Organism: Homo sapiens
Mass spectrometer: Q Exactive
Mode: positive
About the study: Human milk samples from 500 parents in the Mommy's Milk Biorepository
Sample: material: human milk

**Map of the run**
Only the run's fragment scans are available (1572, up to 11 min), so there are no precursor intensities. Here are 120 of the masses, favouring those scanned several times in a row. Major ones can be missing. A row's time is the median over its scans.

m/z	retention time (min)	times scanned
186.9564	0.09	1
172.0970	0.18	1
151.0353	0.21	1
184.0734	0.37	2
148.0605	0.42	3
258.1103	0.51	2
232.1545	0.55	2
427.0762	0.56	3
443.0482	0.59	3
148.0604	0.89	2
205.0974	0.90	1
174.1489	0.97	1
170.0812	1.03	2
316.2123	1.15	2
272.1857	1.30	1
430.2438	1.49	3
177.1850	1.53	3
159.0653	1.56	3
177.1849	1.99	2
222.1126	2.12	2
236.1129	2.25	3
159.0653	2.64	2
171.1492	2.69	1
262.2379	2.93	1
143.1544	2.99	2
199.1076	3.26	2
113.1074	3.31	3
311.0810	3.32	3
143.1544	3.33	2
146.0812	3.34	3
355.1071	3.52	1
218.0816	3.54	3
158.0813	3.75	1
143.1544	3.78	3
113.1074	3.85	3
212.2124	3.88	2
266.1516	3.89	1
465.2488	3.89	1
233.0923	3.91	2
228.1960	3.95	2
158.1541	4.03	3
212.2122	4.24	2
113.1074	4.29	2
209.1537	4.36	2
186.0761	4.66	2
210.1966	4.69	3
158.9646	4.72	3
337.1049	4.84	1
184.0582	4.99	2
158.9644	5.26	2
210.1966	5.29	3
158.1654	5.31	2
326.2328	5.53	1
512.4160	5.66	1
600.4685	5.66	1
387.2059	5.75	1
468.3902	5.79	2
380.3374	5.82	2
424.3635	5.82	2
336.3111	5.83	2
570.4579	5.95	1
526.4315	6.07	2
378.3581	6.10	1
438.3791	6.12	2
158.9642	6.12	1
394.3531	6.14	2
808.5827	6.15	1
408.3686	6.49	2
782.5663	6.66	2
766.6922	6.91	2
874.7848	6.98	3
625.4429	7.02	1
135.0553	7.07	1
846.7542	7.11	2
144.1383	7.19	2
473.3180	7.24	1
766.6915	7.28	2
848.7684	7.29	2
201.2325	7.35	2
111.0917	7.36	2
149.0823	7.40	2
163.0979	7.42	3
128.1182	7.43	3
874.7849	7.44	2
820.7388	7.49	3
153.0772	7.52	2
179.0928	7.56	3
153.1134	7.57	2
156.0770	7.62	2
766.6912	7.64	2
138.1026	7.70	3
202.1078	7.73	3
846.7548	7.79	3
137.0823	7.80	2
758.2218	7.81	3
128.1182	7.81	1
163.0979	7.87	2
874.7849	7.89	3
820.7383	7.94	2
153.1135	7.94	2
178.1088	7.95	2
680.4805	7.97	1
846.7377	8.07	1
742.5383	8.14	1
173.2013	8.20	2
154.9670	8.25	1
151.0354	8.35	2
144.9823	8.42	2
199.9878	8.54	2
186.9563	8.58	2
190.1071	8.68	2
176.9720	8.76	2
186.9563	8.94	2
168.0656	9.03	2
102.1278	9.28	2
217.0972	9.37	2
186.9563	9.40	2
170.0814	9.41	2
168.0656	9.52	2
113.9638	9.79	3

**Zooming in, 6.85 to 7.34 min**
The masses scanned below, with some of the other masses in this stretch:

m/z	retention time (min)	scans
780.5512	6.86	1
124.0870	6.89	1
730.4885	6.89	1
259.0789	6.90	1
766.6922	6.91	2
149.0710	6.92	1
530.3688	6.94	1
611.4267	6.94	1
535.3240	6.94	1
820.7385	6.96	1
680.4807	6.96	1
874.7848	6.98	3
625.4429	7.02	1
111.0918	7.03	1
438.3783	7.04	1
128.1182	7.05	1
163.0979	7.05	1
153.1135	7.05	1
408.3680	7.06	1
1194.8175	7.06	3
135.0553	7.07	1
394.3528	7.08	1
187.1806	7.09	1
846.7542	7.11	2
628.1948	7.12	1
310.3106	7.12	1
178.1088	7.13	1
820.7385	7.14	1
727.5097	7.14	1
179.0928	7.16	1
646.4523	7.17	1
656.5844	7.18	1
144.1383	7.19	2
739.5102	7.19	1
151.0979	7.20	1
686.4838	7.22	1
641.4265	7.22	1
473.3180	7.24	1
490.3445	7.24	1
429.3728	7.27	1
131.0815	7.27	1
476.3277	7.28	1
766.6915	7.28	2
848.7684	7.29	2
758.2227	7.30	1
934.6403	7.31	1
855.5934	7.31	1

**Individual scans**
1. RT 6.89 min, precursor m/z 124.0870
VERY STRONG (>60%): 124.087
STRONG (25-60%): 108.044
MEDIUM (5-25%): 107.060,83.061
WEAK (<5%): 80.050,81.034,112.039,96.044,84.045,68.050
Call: C6H10N3+; most likely C6H9N3 as [M+H]+. No structure assigned.

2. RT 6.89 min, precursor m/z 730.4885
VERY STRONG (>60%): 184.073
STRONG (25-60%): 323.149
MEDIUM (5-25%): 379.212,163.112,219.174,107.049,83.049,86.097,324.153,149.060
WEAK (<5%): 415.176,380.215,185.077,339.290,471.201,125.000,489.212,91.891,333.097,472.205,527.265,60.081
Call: By mass alone: 163.112 C11H15O+, 107.049 C7H7O+, 86.097 C5H12N+, 83.049 C5H7O+.

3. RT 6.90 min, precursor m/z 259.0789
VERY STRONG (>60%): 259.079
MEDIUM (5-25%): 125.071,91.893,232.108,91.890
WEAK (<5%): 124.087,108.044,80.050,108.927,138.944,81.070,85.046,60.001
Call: Ion formula C9H16NaO7+; adduct and structure open. This ion alone may not settle the call.

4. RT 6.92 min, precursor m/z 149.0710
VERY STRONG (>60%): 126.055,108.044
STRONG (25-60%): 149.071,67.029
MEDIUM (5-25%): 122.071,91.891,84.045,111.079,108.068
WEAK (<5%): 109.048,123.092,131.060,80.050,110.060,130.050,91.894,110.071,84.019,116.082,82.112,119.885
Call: Ion formula C8H9N2O+; adduct and structure open.
Peak formulas, by exact mass: 67.029 C3H3N2+ (loss of C5H6O) | 84.045 C4H6NO+ (loss of C4H3N) | 108.044 C6H6NO+ (loss of C2H3N) | 149.071 C8H9N2O+ (precursor)

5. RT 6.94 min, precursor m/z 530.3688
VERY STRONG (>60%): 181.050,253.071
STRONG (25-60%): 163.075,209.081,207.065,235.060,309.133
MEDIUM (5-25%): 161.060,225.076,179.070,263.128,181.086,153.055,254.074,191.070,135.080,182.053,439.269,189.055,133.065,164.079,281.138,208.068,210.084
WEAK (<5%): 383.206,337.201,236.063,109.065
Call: C28H52NO8+; most likely C28H48O8 as [M+NH4]+. No structure assigned.
Peak formulas, by exact mass: 109.065 C7H9O+ | 133.065 C9H9O+ | 135.080 C9H11O+ | 153.055 C8H9O3+ | 161.060 C10H9O2+ | 163.075 C10H11O2+ | 179.070 C10H11O3+ | 181.050 C9H9O4+ | 181.086 C10H13O3+ | 189.055 C11H9O3+ | 191.070 C11H11O3+ | 207.065 C11H11O4+ | 209.081 C11H13O4+ | 225.076 C11H13O5+ | 235.060 C12H11O5+ | 253.071 C12H13O6+ | 263.128 C15H19O4+ | 281.138 C15H21O5+

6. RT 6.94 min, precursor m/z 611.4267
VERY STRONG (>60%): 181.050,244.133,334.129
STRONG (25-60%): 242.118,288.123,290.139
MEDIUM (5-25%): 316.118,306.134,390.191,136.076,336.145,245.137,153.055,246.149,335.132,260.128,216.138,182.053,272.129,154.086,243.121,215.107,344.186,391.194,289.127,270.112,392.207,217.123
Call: By mass alone: 154.086 C8H12NO2+, 153.055 C8H9O3+, 136.076 C8H10NO+.

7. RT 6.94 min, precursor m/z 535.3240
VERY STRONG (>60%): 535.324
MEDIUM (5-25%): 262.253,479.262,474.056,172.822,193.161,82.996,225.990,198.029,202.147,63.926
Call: Appears at about the same time as scan 5, and together they fit one molecule, C28H48O8, as [M+NH4]+ there and [M+Na]+ here. The ion is then C28H48NaO8+.

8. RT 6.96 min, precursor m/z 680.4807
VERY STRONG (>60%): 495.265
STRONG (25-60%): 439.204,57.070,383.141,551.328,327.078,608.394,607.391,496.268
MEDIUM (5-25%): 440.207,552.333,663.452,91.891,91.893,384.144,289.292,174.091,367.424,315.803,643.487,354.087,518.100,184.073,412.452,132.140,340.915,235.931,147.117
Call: [M+NH4]+ of C42H63O4P; a weak lead is Tris(2,4-di-tert-butylphenyl)phosphate, CC(C)(C)c1ccc(OP(=O)(Oc2ccc(C(C)(C)C)cc2C(C)(C)C)Oc2ccc(C(C)(C)C)cc2C(C)(C)C)c(C(C)(C)C)c1 or something close to it.
Candidates for C42H63O4P [M+NH4]+, with the chance of each: Tris(2,4-di-tert-butylphenyl)phosphate, CC(C)(C)c1ccc(OP(=O)(Oc2ccc(C(C)(C)C)cc2C(C)(C)C)Oc2ccc(C(C)(C)C)cc2C(C)(C)C)c(C(C)(C)C)c1, p=35% | not listed, p=65%
Peak formulas, by exact mass: 57.070 C4H9+ | 147.117 C11H15+ | 174.091 C11H12NO+ | 184.073 C5H15NO4P+ | 327.078 C18H16O4P+ | 383.141 C22H24O4P+ | 412.452 C27H58NO+ | 439.204 C26H32O4P+ | 495.265 C30H40O4P+ | 551.328 C34H48O4P+ | 607.391 C38H56O4P+ (loss of C4H11N)

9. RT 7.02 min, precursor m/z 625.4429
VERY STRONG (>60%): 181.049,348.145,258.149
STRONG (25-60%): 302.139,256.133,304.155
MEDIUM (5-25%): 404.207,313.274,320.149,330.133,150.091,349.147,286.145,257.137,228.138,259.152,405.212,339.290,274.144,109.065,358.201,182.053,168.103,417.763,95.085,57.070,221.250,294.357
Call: By mass alone: 168.103 C9H14NO2+, 150.091 C9H12NO+, 109.065 C7H9O+, 95.085 C7H11+.

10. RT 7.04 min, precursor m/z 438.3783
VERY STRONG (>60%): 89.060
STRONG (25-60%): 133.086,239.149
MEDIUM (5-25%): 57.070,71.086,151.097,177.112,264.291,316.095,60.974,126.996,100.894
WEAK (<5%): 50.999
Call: C23H52NO6+; most likely C23H48O6 as [M+NH4]+. No structure assigned.
Candidates for C23H48O6 [M+NH4]+, with the chance of each: 2-[2-[2-[2-(2-tridecoxyethoxy)ethoxy]ethoxy]ethoxy]ethanol, CCCCCCCCCCCCCOCCOCCOCCOCCOCCO, p=13% | CCCCCCCCCCCC(C)OCCOCCOCCOCCOCCO (in silico), p=8% | CCCCCCCC(CCCCC)OCCOCCOCCOCCOCCO, p=3% | not listed, p=76%
Peak formulas, by exact mass: 57.070 C4H9+ | 71.086 C5H11+ | 151.097 C6H15O4+ | 239.149 C10H23O6+

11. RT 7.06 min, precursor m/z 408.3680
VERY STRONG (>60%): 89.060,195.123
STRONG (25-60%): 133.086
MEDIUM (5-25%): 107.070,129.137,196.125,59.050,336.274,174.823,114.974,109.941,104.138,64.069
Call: [M+NH4]+ of C22H46O5; a weak lead is 2-[2-[2-(2-tetradecoxyethoxy)ethoxy]ethoxy]ethanol, CCCCCCCCCCCCCCOCCOCCOCCOCCO or something close to it.
Peak formulas, by exact mass: 59.050 C3H7O+ | 107.070 C4H11O3+ | 195.123 C8H19O5+ | 336.274 C17H38NO5+ (loss of C5H12)

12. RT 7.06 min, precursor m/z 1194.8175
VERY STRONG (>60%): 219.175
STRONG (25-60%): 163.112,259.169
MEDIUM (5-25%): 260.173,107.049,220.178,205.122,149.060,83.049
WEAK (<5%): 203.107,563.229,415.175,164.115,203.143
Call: [M+NH4]+ of C73H108O12, probably Antioxidant 1010, CC(C)(C)c1cc(CCC(=O)OCC(COC(=O)CCc2cc(C(C)(C)C)c(O)c(C(C)(C)C)c2)(COC(=O)CCc2cc(C(C)(C)C)c(O)c(C(C)(C)C)c2)COC(=O)CCc2cc(C(C)(C)C)c(O)c(C(C)(C)C)c2)cc(C(C)(C)C)c1O.
Candidates for C73H108O12 [M+NH4]+, with the chance of each: Antioxidant 1010, CC(C)(C)c1cc(CCC(=O)OCC(COC(=O)CCc2cc(C(C)(C)C)c(O)c(C(C)(C)C)c2)(COC(=O)CCc2cc(C(C)(C)C)c(O)c(C(C)(C)C)c2)COC(=O)CCc2cc(C(C)(C)C)c(O)c(C(C)(C)C)c2)cc(C(C)(C)C)c1O, p=73% | not listed, p=27%
Peak formulas, by exact mass: 83.049 C5H7O+ | 107.049 C7H7O+ hydroxybenzyl | 149.060 C9H9O2+ | 163.112 C11H15O+ | 203.107 C13H15O2+ | 205.122 C13H17O2+ | 219.175 C15H23O+ (piece *Cc1cc(C(C)(C)C)c(O)c(C(C)(C)C)c1) | 259.169 C17H23O2+

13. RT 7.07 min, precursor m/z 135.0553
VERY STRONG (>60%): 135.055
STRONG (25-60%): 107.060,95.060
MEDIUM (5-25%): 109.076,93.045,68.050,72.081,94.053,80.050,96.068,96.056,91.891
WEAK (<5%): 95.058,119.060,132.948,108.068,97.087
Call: C7H7N2O+; most likely C7H6N2O as [M+H]+. No structure assigned.
Candidates for C7H6N2O [M+H]+, with the chance of each: 1,3-dihydropyrrolo[3,4-b]pyridin-2-one, O=C1CC=C2C=NC=C2N1, p=6% | 6H-pyrrolo[1,2-a]pyrimidin-7-one, O=C1C=C2N=CC=CN2C1, p=4% | not listed, p=90%
Peak formulas, by exact mass: 68.050 C4H6N+ (loss of C3HNO) | 80.050 C5H6N+ (loss of C2HNO) | 93.045 C5H5N2+ (loss of C2H2O) | 94.053 C5H6N2+• | 107.060 C6H7N2+ (loss of CO) | 135.055 C7H7N2O+ (precursor)

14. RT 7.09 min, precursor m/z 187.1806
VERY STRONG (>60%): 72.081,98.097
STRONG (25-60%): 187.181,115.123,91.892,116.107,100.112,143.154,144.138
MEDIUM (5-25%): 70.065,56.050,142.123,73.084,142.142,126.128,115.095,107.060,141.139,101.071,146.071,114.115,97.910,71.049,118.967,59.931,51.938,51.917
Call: Tentative composition C10H23N2O+.
Peak formulas, by exact mass: 56.050 C3H6N+ | 70.065 C4H8N+ | 71.049 C4H7O+ | 72.081 C4H10N+ | 98.097 C6H12N+ (loss of C4H11NO) | 100.112 C6H14N+ (loss of C4H9NO) | 101.071 C4H9N2O+ (loss of C6H14) | 115.123 C6H15N2+ (loss of C4H8O) | 116.107 C6H14NO+ (loss of C4H9N) | 126.128 C8H16N+ (loss of C2H7NO) | 141.139 C8H17N2+ (loss of C2H6O) | 142.123 C8H16NO+ (loss of C2H7N) | 143.154 C8H19N2+ (loss of C2H4O) | 144.138 C8H18NO+ (loss of C2H5N) | 187.181 C10H23N2O+ (precursor)

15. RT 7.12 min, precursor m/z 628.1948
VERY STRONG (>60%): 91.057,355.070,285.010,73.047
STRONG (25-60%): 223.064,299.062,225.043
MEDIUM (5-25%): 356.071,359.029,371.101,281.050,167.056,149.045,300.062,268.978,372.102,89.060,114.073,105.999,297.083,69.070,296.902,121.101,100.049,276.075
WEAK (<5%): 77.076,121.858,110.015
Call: By mass alone: 149.045 C5H9O5+, 121.101 C9H13+, 89.060 C4H9O2+, 69.070 C5H9+.

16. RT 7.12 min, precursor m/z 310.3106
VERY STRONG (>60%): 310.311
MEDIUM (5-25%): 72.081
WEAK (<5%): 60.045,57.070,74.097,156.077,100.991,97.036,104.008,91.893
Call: Tentatively the lipid FA 16:0 amide of pyrrolidine (C20H39NO, [M+H]+).
Peak formulas, by exact mass: 57.070 C4H9+ | 60.045 C2H6NO+ | 72.081 C4H10N+ | 74.097 C4H12N+ | 310.311 C20H40NO+ (precursor)

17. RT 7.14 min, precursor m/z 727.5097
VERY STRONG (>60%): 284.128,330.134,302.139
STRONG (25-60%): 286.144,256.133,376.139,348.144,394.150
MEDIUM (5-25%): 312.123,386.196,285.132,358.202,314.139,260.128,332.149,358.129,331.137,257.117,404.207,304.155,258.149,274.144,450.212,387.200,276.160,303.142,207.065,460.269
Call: Candidate ion formulas, none certain: C39H71N2O10+ 0.18.

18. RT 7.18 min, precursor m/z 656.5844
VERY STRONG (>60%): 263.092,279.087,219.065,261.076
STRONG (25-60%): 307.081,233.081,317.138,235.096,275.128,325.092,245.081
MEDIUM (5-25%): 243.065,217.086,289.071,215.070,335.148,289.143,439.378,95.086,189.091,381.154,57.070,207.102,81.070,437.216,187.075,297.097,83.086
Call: Ion formula C39H78NO6+; adduct and structure open.

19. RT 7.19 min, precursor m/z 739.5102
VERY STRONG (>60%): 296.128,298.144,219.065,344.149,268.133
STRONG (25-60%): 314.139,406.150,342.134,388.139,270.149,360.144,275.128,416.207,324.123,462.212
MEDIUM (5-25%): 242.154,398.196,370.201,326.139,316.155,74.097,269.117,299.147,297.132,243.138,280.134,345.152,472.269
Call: By mass alone: 74.097 C4H12N+.

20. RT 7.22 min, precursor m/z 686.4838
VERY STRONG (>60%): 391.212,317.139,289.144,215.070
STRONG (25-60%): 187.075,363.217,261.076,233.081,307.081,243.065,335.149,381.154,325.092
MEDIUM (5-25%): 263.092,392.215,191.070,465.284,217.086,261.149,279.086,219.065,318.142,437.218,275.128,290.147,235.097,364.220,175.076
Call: Tentative composition C37H68NO10+. A better scan would help confirm this.
Peak formulas, by exact mass: 175.076 C11H11O2+ | 187.075 C12H11O2+ | 191.070 C11H11O3+ | 215.070 C13H11O3+ | 217.086 C13H13O3+ | 219.065 C12H11O4+ | 233.081 C13H13O4+ | 235.097 C13H15O4+ | 243.065 C14H11O4+ | 261.076 C14H13O5+ | 261.149 C16H21O3+ | 263.092 C14H15O5+ | 275.128 C16H19O4+ | 279.086 C14H15O6+ | 289.144 C17H21O4+ | 307.081 C15H15O7+ | 317.139 C18H21O5+ | 325.092 C15H17O8+ | 335.149 C18H23O6+ | 363.217 C21H31O5+

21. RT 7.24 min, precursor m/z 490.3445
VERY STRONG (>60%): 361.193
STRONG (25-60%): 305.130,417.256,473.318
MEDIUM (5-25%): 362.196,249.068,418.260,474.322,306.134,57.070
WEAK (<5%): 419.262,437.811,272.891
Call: Tentative composition C29H49NO3P+. Class: Benzene and substituted derivatives. A better scan would help confirm this.
Candidates for C29H45O3P [M+NH4]+, with the chance of each: bis(2,4-ditert-butylphenyl) methyl phosphite, COP(Oc1ccc(C(C)(C)C)cc1C(C)(C)C)Oc1ccc(C(C)(C)C)cc1C(C)(C)C, p=29% | CC(C)(C)c1ccc(OP(C)(=O)Oc2ccc(C(C)(C)C)cc2C(C)(C)C)c(C(C)(C)C)c1, p=8% | not listed, p=63%
Peak formulas, by exact mass: 57.070 C4H9+ | 249.068 C13H14O3P+ | 305.130 C17H22O3P+ | 361.193 C21H30O3P+ | 417.256 C25H38O3P+ (loss of C4H11N) | 473.318 C29H46O3P+ (loss of NH3)

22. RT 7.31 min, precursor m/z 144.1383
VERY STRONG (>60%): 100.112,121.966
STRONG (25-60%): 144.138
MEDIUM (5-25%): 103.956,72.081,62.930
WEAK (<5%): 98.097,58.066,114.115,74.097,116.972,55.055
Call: C8H18NO+; most likely C8H17NO as [M+H]+. No structure assigned.
Peak formulas, by exact mass: 72.081 C4H10N+ (loss of C4H8O) | 100.112 C6H14N+ (loss of C2H4O) | 144.138 C8H18NO+ (precursor)

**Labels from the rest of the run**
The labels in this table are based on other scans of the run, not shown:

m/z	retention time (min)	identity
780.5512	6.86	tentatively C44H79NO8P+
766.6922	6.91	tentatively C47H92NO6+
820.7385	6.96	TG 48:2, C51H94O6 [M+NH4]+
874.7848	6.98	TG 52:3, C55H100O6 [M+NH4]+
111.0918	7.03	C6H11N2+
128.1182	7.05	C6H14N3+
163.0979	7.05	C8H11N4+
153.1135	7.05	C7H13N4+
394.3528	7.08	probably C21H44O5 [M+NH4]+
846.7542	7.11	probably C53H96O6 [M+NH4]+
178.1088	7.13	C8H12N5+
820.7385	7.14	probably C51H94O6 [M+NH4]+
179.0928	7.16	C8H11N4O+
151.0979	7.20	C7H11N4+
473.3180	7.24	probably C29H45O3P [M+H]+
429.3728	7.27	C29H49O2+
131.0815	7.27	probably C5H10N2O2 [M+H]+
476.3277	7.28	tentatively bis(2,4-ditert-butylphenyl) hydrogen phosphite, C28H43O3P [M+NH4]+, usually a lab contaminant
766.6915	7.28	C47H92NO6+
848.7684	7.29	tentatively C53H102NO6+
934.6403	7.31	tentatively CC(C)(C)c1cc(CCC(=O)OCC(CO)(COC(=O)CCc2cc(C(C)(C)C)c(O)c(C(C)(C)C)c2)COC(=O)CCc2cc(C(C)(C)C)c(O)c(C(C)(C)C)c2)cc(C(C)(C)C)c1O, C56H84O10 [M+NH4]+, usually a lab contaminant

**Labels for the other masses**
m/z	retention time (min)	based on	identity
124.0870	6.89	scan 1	probably C6H9N3 [M+H]+
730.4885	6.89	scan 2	unknown
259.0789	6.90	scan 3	probably C9H16NaO7+
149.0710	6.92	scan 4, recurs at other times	C8H9N2O+ (perhaps background, or a peak's tail)
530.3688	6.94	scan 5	probably C28H48O8 [M+NH4]+
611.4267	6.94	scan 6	unknown
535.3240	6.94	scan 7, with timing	probably [M+Na]+ of the molecule that gives 530.3688 (C28H48O8)
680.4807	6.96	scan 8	tentatively Tris(2,4-di-tert-butylphenyl)phosphate or an isomer, C42H63O4P [M+NH4]+, usually a lab contaminant
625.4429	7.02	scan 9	unknown
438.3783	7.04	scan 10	probably C23H48O6 [M+NH4]+
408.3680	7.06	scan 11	tentatively 2-[2-[2-(2-tetradecoxyethoxy)ethoxy]ethoxy]ethanol or an isomer, C22H46O5 [M+NH4]+, usually a lab contaminant
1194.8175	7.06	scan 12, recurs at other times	likely Antioxidant 1010, C73H108O12 [M+NH4]+, usually a lab contaminant (perhaps background, or a peak's tail)
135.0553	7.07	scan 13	probably C7H6N2O [M+H]+
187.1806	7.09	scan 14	tentatively C10H23N2O+
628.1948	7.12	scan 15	unknown
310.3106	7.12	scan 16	tentatively FA 16:0 amide of pyrrolidine, C20H39NO [M+H]+
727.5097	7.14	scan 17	unknown
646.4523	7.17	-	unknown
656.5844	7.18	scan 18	probably C39H78NO6+
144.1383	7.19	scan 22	probably C8H17NO [M+H]+
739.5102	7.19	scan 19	unknown
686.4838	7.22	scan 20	tentatively C37H68NO10+
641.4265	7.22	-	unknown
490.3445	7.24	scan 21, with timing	probably [M+NH4]+ of the molecule that gives 473.3180 (C29H45O3P)
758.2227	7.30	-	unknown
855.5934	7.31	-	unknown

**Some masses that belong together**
- At 6.94 min, 2 masses probably come from one molecule, C28H48O8: 530.3688 [M+NH4]+ and 535.3240 [M+Na]+.
- At 7.24 min, 2 masses probably come from one molecule, C29H45O3P: 473.3180 [M+H]+ and 490.3445 [M+NH4]+.